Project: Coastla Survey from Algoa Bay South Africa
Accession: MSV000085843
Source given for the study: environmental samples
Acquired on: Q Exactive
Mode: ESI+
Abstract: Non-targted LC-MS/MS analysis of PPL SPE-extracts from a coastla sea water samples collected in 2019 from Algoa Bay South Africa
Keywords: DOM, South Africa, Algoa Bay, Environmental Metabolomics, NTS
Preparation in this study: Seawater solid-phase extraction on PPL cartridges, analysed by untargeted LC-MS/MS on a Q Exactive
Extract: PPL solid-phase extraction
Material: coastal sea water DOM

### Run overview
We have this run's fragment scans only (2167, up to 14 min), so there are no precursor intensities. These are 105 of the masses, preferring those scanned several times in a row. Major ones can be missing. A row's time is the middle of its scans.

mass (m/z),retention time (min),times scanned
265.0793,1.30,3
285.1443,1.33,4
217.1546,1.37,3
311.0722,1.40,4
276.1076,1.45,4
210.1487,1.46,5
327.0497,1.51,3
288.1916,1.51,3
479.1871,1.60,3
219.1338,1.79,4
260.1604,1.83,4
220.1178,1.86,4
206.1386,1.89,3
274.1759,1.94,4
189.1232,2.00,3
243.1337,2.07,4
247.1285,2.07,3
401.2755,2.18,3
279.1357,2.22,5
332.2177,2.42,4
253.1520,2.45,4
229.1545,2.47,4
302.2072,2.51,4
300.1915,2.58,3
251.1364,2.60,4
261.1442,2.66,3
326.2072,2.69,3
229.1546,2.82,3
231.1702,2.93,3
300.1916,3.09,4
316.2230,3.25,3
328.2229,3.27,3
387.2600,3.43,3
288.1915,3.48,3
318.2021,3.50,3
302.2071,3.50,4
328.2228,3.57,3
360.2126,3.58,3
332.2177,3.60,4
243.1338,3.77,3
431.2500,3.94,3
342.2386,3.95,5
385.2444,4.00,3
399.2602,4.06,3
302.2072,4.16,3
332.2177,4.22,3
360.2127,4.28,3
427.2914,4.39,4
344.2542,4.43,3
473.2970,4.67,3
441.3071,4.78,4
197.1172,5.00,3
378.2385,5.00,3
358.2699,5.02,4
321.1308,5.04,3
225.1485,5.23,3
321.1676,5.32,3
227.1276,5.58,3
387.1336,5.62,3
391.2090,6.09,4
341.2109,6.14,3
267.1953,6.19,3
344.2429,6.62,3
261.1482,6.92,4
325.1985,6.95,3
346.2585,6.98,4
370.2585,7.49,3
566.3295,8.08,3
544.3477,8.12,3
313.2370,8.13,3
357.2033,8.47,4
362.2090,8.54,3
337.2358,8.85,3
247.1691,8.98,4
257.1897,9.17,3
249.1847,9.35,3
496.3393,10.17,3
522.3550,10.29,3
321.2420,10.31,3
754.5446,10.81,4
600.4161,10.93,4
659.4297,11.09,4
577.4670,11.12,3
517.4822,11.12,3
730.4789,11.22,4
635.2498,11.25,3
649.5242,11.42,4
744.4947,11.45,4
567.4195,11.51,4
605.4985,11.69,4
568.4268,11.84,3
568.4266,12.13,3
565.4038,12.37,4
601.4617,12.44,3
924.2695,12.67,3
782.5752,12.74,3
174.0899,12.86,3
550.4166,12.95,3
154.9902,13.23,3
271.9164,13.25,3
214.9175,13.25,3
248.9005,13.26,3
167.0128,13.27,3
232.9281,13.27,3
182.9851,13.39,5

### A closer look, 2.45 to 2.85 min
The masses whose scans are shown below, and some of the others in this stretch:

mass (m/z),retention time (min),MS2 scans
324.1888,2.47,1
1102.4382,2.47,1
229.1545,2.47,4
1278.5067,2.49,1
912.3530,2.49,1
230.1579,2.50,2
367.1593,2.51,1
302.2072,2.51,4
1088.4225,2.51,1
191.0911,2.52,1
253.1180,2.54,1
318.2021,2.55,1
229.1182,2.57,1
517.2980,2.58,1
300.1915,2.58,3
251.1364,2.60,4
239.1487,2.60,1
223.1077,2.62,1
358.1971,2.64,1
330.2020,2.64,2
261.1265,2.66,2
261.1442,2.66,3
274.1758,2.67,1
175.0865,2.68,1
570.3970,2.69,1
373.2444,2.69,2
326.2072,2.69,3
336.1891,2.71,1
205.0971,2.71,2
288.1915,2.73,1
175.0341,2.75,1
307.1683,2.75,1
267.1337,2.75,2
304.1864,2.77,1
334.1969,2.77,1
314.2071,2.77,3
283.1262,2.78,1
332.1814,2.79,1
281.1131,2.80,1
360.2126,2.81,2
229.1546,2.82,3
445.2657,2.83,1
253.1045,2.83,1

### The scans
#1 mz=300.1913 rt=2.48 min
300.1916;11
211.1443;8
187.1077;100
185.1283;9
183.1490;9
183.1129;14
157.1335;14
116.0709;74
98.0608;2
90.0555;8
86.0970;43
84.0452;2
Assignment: Ion C14H26N3O4+, likely [M+H]+ of C14H25N3O4; structure open. Estimated probability 0.98.

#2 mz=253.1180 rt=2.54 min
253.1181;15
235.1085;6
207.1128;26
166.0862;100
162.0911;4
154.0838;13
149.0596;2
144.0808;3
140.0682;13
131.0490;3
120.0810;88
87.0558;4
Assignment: Neutral losses: CH2O2 (formic acid (or H2O + CO)) to 207.1128, C3H5NO2 (a serine residue) to 166.0862. Diagnostic: 120.0810 phenylalanine immonium. Formula C12H16N2O4, ion [M+H]+. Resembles Ser-phe (NC(CO)C(=O)NC(Cc1ccccc1)C(=O)O) but not peak for peak; possibly an isomer. (Organic acids and derivatives / Carboxylic acids and derivatives)

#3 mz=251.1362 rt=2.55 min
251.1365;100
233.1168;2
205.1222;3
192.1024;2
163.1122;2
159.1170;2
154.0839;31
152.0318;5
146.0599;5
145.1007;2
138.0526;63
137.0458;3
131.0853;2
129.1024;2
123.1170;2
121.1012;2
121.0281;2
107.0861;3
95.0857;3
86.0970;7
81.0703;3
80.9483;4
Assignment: Fragment formulas: 154.0839 C6H13NNaO2+, 152.0318 C5H7NNaO3+, 146.0599 C9H8NO+, 138.0526 C5H9NNaO2+, 95.0857 C7H11+, 86.0970 C5H12N+. Ion C11H20N2NaO3+, likely [M+Na]+ of C11H20N2O3; structure open. Estimated probability 0.96. Class: Carboxylic acids and derivatives.

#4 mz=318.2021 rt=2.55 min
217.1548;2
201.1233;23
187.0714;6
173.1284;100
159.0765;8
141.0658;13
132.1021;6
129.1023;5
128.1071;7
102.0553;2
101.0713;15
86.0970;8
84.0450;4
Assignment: Fragments: 201.1233 C9H17N2O3+, 173.1284 C8H17N2O2+, 141.0658 C6H9N2O2+, 101.0713 C4H9N2O+. Ion C14H28N3O5+, likely [M+H]+ of C14H27N3O5; structure open. Estimated probability 0.97. Class: Polypeptides.
Chance of each structure for C14H27N3O5 [M+H]+: 15% Thr-Val-Val, CC(C)C(NC(=O)C(NC(=O)C(N)C(C)O)C(C)C)C(=O)O; 3% Ser-Leu-Val, CC(C)CC(NC(=O)C(N)CO)C(=O)NC(C(=O)O)C(C)C; 82% not listed

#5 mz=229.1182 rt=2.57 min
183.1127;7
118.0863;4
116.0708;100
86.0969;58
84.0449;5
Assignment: Assigned ions: 183.1127 C9H15N2O2+, 116.0708 C5H10NO2+, 86.0969 C5H12N+, 84.0449 C4H6NO+. Ion C10H17N2O4+, likely [M+H]+ of C10H16N2O4; structure open. Estimated probability 0.88. Class: Carboxylic acids and derivatives.
Chance of each structure for C10H16N2O4 [M+H]+: 24% Pyroglutamylvaline, CC(C)C(NC(=O)C1CCC(=O)N1)C(=O)O; 3% Hydroxyprolyl-Proline, O=C(O)C1CCCN1C(=O)C1CC(O)CN1; 3% CC(C)C(N)C(=O)N1C(=O)CCC1C(=O)O; 70% not listed

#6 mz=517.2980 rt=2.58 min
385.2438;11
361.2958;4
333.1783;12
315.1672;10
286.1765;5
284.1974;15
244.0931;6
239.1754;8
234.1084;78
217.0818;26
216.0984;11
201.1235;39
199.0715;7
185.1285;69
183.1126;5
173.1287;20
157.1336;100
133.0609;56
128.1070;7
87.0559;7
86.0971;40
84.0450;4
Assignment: Fragments: 234.1084 C8H16N3O5+, 185.1285 C9H17N2O2+, 157.1336 C8H17N2O+, 133.0609 C4H9N2O3+. Ion formula probably C22H41N6O8+. Estimated probability 0.82.

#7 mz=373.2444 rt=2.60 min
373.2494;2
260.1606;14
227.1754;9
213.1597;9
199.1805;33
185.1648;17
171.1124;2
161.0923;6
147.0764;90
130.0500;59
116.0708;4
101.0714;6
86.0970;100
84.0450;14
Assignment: Ion C17H33N4O5+, likely [M+H]+ of C17H32N4O5; structure open. Estimated probability 0.98.

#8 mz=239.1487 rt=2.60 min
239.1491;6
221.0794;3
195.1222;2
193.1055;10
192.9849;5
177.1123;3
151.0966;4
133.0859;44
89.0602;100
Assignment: Likely pentaethylene glycol, OCCOCCOCCOCCOCCO (C10H22O6, [M+H]+). Estimated probability 0.88. Class: Organooxygen compounds.
Chance of each structure for C10H22O6 [M+H]+: 88% pentaethylene glycol, OCCOCCOCCOCCOCCO; 12% not listed

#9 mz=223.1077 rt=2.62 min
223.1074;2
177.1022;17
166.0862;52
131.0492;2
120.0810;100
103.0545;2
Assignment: Assigned product ions: 177.1022 C10H13N2O+, 166.0862 C9H12NO2+, 120.0810 C8H10N+. Putatively Glycyl-L-phenylalanine (C11H14N2O3, [M+H]+): NCC(=O)NC(Cc1ccccc1)C(=O)O Stereochemistry is not determined. Class: Carboxylic acids and derivatives.

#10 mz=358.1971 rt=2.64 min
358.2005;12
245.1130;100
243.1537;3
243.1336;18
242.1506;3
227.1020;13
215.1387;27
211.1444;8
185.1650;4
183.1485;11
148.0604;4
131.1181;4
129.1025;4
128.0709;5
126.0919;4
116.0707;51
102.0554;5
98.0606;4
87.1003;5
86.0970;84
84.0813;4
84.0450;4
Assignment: Peaks explained: 245.1130 C10H17N2O5+, 243.1336 C11H19N2O4+, 227.1020 C10H15N2O4+, 215.1387 C10H19N2O3+, 116.0707 C5H10NO2+, 86.0970 C5H12N+. Ion C16H28N3O6+, likely [M+H]+ of C16H27N3O6; structure open. Estimated probability 0.97.

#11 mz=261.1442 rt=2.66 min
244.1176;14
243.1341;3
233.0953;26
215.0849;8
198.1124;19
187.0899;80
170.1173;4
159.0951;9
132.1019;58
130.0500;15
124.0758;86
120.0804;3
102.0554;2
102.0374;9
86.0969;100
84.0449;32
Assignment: Assigned product ions: 132.1019 C6H14NO2+, 124.0758 C7H10NO+, 86.0969 C5H12N+, 84.0449 C4H6NO+. Tentatively gamma-Glutamylleucine, CC(C)CC(NC(=O)CCC(N)C(=O)O)C(=O)O or a related isomer (C11H20N2O5, [M+H]+). Estimated probability 0.58. Class: Carboxylic acids and derivatives.
Chance of each structure for C11H20N2O5 [M+H]+: 32% gamma-Glutamylleucine, CC(C)CC(NC(=O)CCC(N)C(=O)O)C(=O)O; 27% gamma-Glu-Ile, CCC(C)C(NC(=O)CCC(N)C(=O)O)C(=O)O; 3% 2-[[(4S)-4-amino-4-carboxybutanoyl]amino]hexanoic acid, CCCCC(NC(=O)CCC(N)C(=O)O)C(=O)O; 3% Glu-Leu, CC(C)CC(NC(=O)C(N)CCC(=O)O)C(=O)O; 35% not listed

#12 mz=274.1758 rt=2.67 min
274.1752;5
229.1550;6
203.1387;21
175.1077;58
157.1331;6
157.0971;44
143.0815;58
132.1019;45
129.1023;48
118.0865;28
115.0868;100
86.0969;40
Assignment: Fragments: 175.1077 C7H15N2O3+, 143.0815 C6H11N2O2+, 115.0868 C5H11N2O+. Ion C12H24N3O4+, likely [M+H]+ of C12H23N3O4; structure open. Estimated probability 0.99.
Chance of each structure for C12H23N3O4 [M+H]+: 19% Ala-Ala-Leu, CC(C)CC(NC(=O)C(C)NC(=O)C(C)N)C(=O)O; 14% Ala-Ala-Ile, CCC(C)C(NC(=O)C(C)NC(=O)C(C)N)C(=O)O; 67% not listed

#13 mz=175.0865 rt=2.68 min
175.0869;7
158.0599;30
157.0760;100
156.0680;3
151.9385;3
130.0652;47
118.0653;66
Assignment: Fragments: 158.0599 C10H8NO+, 157.0760 C10H9N2+, 130.0652 C9H8N+, 118.0653 C8H8N+. Ion C10H11N2O+, likely [M+H]+ of C10H10N2O; structure open. Estimated probability 1.00.
Chance of each structure for C10H10N2O [M+H]+: 33% 2-amino-1-(1H-indol-3-yl)ethanone, NCC(=O)c1c[nH]c2ccccc12; 67% not listed

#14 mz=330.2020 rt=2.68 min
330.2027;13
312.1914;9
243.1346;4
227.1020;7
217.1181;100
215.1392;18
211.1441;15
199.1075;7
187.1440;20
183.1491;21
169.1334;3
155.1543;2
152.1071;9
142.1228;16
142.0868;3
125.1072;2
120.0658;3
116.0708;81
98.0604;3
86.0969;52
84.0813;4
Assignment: Fragment formulas: 217.1181 C9H17N2O4+, 215.1392 C10H19N2O3+, 187.1440 C9H19N2O2+, 183.1491 C10H19N2O+, 116.0708 C5H10NO2+, 86.0969 C5H12N+. Tentatively Ile-Thr-Pro, CCC(C)C(N)C(=O)NC(C(=O)N1CCCC1C(=O)O)C(C)O or a related isomer (C15H27N3O5, [M+H]+). Estimated probability 0.53. Class: Carboxylic acids and derivatives.
Chance of each structure for C15H27N3O5 [M+H]+: 25% Ile-Thr-Pro, CCC(C)C(N)C(=O)NC(C(=O)N1CCCC1C(=O)O)C(C)O; 13% Leu-Thr-Pro, CC(C)CC(N)C(=O)NC(C(=O)N1CCCC1C(=O)O)C(C)O; 62% not listed

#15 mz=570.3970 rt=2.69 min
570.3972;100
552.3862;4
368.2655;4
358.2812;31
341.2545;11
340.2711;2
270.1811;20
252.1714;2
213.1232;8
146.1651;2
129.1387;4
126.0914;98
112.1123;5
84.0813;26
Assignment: By mass alone: 126.0914 C7H12NO+, 112.1123 C7H14N+, 84.0813 C5H10N+. Possible markers: 84.0813 (lysine or pipecolate immonium).

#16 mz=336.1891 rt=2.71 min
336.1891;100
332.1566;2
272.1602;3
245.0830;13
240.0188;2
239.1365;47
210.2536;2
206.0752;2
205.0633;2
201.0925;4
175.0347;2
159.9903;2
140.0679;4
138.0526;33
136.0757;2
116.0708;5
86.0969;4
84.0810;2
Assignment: Fragment formulas: 272.1602 C12H22N3O4+, 239.1365 C10H20N2NaO3+, 140.0679 C5H11NNaO2+, 138.0526 C5H9NNaO2+, 116.0708 C5H10NO2+, 86.0969 C5H12N+. Ion C15H27N3NaO4+, likely [M+Na]+ of C15H27N3O4; structure open. Estimated probability 0.98.
Chance of each structure for C15H27N3O4 [M+Na]+: 44% Val-Val-Pro, CC(C)C(N)C(=O)NC(C(=O)N1CCCC1C(=O)O)C(C)C; 56% not listed

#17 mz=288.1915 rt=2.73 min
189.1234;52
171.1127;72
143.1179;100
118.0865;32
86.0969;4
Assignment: Ion C13H26N3O4+, likely [M+H]+ of C13H25N3O4; structure open. This spectrum alone may not be enough to confirm it. Estimated probability 0.70.
Chance of each structure for C13H25N3O4 [M+H]+: 14% CC(=O)NC(CCCCN)C(=O)NC(C(=O)O)C(C)C (in silico); 86% not listed

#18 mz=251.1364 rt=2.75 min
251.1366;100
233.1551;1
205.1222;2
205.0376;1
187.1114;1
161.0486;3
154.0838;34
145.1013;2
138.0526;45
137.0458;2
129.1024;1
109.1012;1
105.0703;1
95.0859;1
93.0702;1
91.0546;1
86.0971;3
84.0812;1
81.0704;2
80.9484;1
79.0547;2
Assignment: Assigned ions: 154.0838 C6H13NNaO2+, 138.0526 C5H9NNaO2+. Ion C11H20N2NaO3+, likely [M+Na]+ of C11H20N2O3; structure open. Estimated probability 0.98. Class: Carboxylic acids and derivatives.

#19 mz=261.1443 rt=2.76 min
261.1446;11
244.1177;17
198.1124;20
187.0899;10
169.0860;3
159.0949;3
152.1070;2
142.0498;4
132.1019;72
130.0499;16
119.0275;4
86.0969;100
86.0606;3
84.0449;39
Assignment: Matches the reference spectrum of gamma-Glutamylleucine. Formula C11H20N2O5, ion [M+H]+, structure CC(C)CC(N=C(O)CCC(N)C(=O)O)C(=O)O. Stereochemistry is not determined. Belongs to Carboxylic acids and derivatives.

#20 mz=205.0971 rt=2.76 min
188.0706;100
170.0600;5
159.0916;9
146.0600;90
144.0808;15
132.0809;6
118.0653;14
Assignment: Assigned ions: 188.0706 C11H10NO2+, 146.0600 C9H8NO+, 144.0808 C10H10N+, 118.0653 C8H8N+. [M+H]+ of Tryptophan (C11H12N2O2); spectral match. NC(Cc1c[nH]c2ccccc12)C(=O)O The isomer O=C(O)CNCc1c[nH]c2ccccc12 fits about as well. Compound class: Organoheterocyclic compounds / Indoles and derivatives.

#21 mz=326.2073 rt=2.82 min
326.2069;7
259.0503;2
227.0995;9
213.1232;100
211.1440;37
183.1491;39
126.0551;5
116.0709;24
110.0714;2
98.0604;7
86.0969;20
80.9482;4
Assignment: Assigned product ions: 213.1232 C10H17N2O3+, 211.1440 C11H19N2O2+, 183.1491 C10H19N2O+. Ion C16H28N3O4+, likely [M+H]+ of C16H27N3O4; structure open. Estimated probability 0.97. Class: Polypeptides.
Chance of each structure for C16H27N3O4 [M+H]+: 47% Ile-Pro-Pro, CCC(C)C(N)C(=O)N1CCCC1C(=O)N1CCCC1C(=O)O; 32% Leu-Pro-Pro, CC(C)CC(N)C(=O)N1CCCC1C(=O)N1CCCC1C(=O)O; 21% not listed

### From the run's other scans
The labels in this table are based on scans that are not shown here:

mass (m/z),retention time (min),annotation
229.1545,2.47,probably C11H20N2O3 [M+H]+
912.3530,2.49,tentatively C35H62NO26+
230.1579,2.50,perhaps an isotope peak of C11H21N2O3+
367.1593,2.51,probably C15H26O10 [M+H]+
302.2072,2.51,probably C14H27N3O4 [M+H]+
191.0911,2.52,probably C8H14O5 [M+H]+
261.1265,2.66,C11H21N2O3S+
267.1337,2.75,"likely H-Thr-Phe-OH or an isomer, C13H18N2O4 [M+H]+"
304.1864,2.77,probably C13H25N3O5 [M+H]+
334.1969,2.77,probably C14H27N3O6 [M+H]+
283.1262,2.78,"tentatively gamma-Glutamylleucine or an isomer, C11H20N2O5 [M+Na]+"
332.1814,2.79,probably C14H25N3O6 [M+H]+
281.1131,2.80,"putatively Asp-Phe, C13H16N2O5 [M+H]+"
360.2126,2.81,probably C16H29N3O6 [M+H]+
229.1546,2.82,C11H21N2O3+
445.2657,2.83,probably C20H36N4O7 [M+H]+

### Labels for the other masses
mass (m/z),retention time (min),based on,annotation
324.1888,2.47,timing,probably [M+Na]+ of the molecule that gives 302.2072 (C14H27N3O4)
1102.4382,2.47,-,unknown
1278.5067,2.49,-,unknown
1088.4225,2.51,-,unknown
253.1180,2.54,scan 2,"tentatively Ser-phe or an isomer, C12H16N2O4 [M+H]+"
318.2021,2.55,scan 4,probably C14H27N3O5 [M+H]+
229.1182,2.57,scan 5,probably C10H16N2O4 [M+H]+
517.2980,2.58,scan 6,tentatively C22H41N6O8+
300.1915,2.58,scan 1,probably C14H25N3O4 [M+H]+
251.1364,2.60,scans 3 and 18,probably C11H20N2O3 [M+Na]+
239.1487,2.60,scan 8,"likely pentaethylene glycol, C10H22O6 [M+H]+, usually a lab contaminant"
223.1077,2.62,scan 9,"putatively Glycyl-L-phenylalanine, C11H14N2O3 [M+H]+"
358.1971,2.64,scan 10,probably C16H27N3O6 [M+H]+
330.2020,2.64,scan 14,"tentatively Ile-Thr-Pro or an isomer, C15H27N3O5 [M+H]+"
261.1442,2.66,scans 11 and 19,"putatively gamma-Glutamylleucine or an isomer, C11H20N2O5 [M+H]+"
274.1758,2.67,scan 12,probably C12H23N3O4 [M+H]+
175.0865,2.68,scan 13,probably C10H10N2O [M+H]+
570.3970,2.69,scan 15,unknown
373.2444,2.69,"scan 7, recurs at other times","probably C17H32N4O5 [M+H]+ (perhaps background, or a peak's tail)"
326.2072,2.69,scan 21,probably C16H27N3O4 [M+H]+
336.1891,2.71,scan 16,probably C15H27N3O4 [M+Na]+
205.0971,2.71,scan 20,"putatively Tryptophan or an isomer, C11H12N2O2 [M+H]+"
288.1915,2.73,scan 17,probably C13H25N3O4 [M+H]+
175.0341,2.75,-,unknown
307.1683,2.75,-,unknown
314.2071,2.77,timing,probably [M+H]+ of the molecule that gives 336.1891 (C15H27N3O4)
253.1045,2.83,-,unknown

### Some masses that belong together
- At 2.51 min, 2 masses probably come from one molecule, C14H27N3O4: 302.2072 [M+H]+ and 324.1888 [M+Na]+.
- At 2.71 min, 2 masses probably come from one molecule, C15H27N3O4: 336.1891 [M+Na]+ and 314.2071 [M+H]+.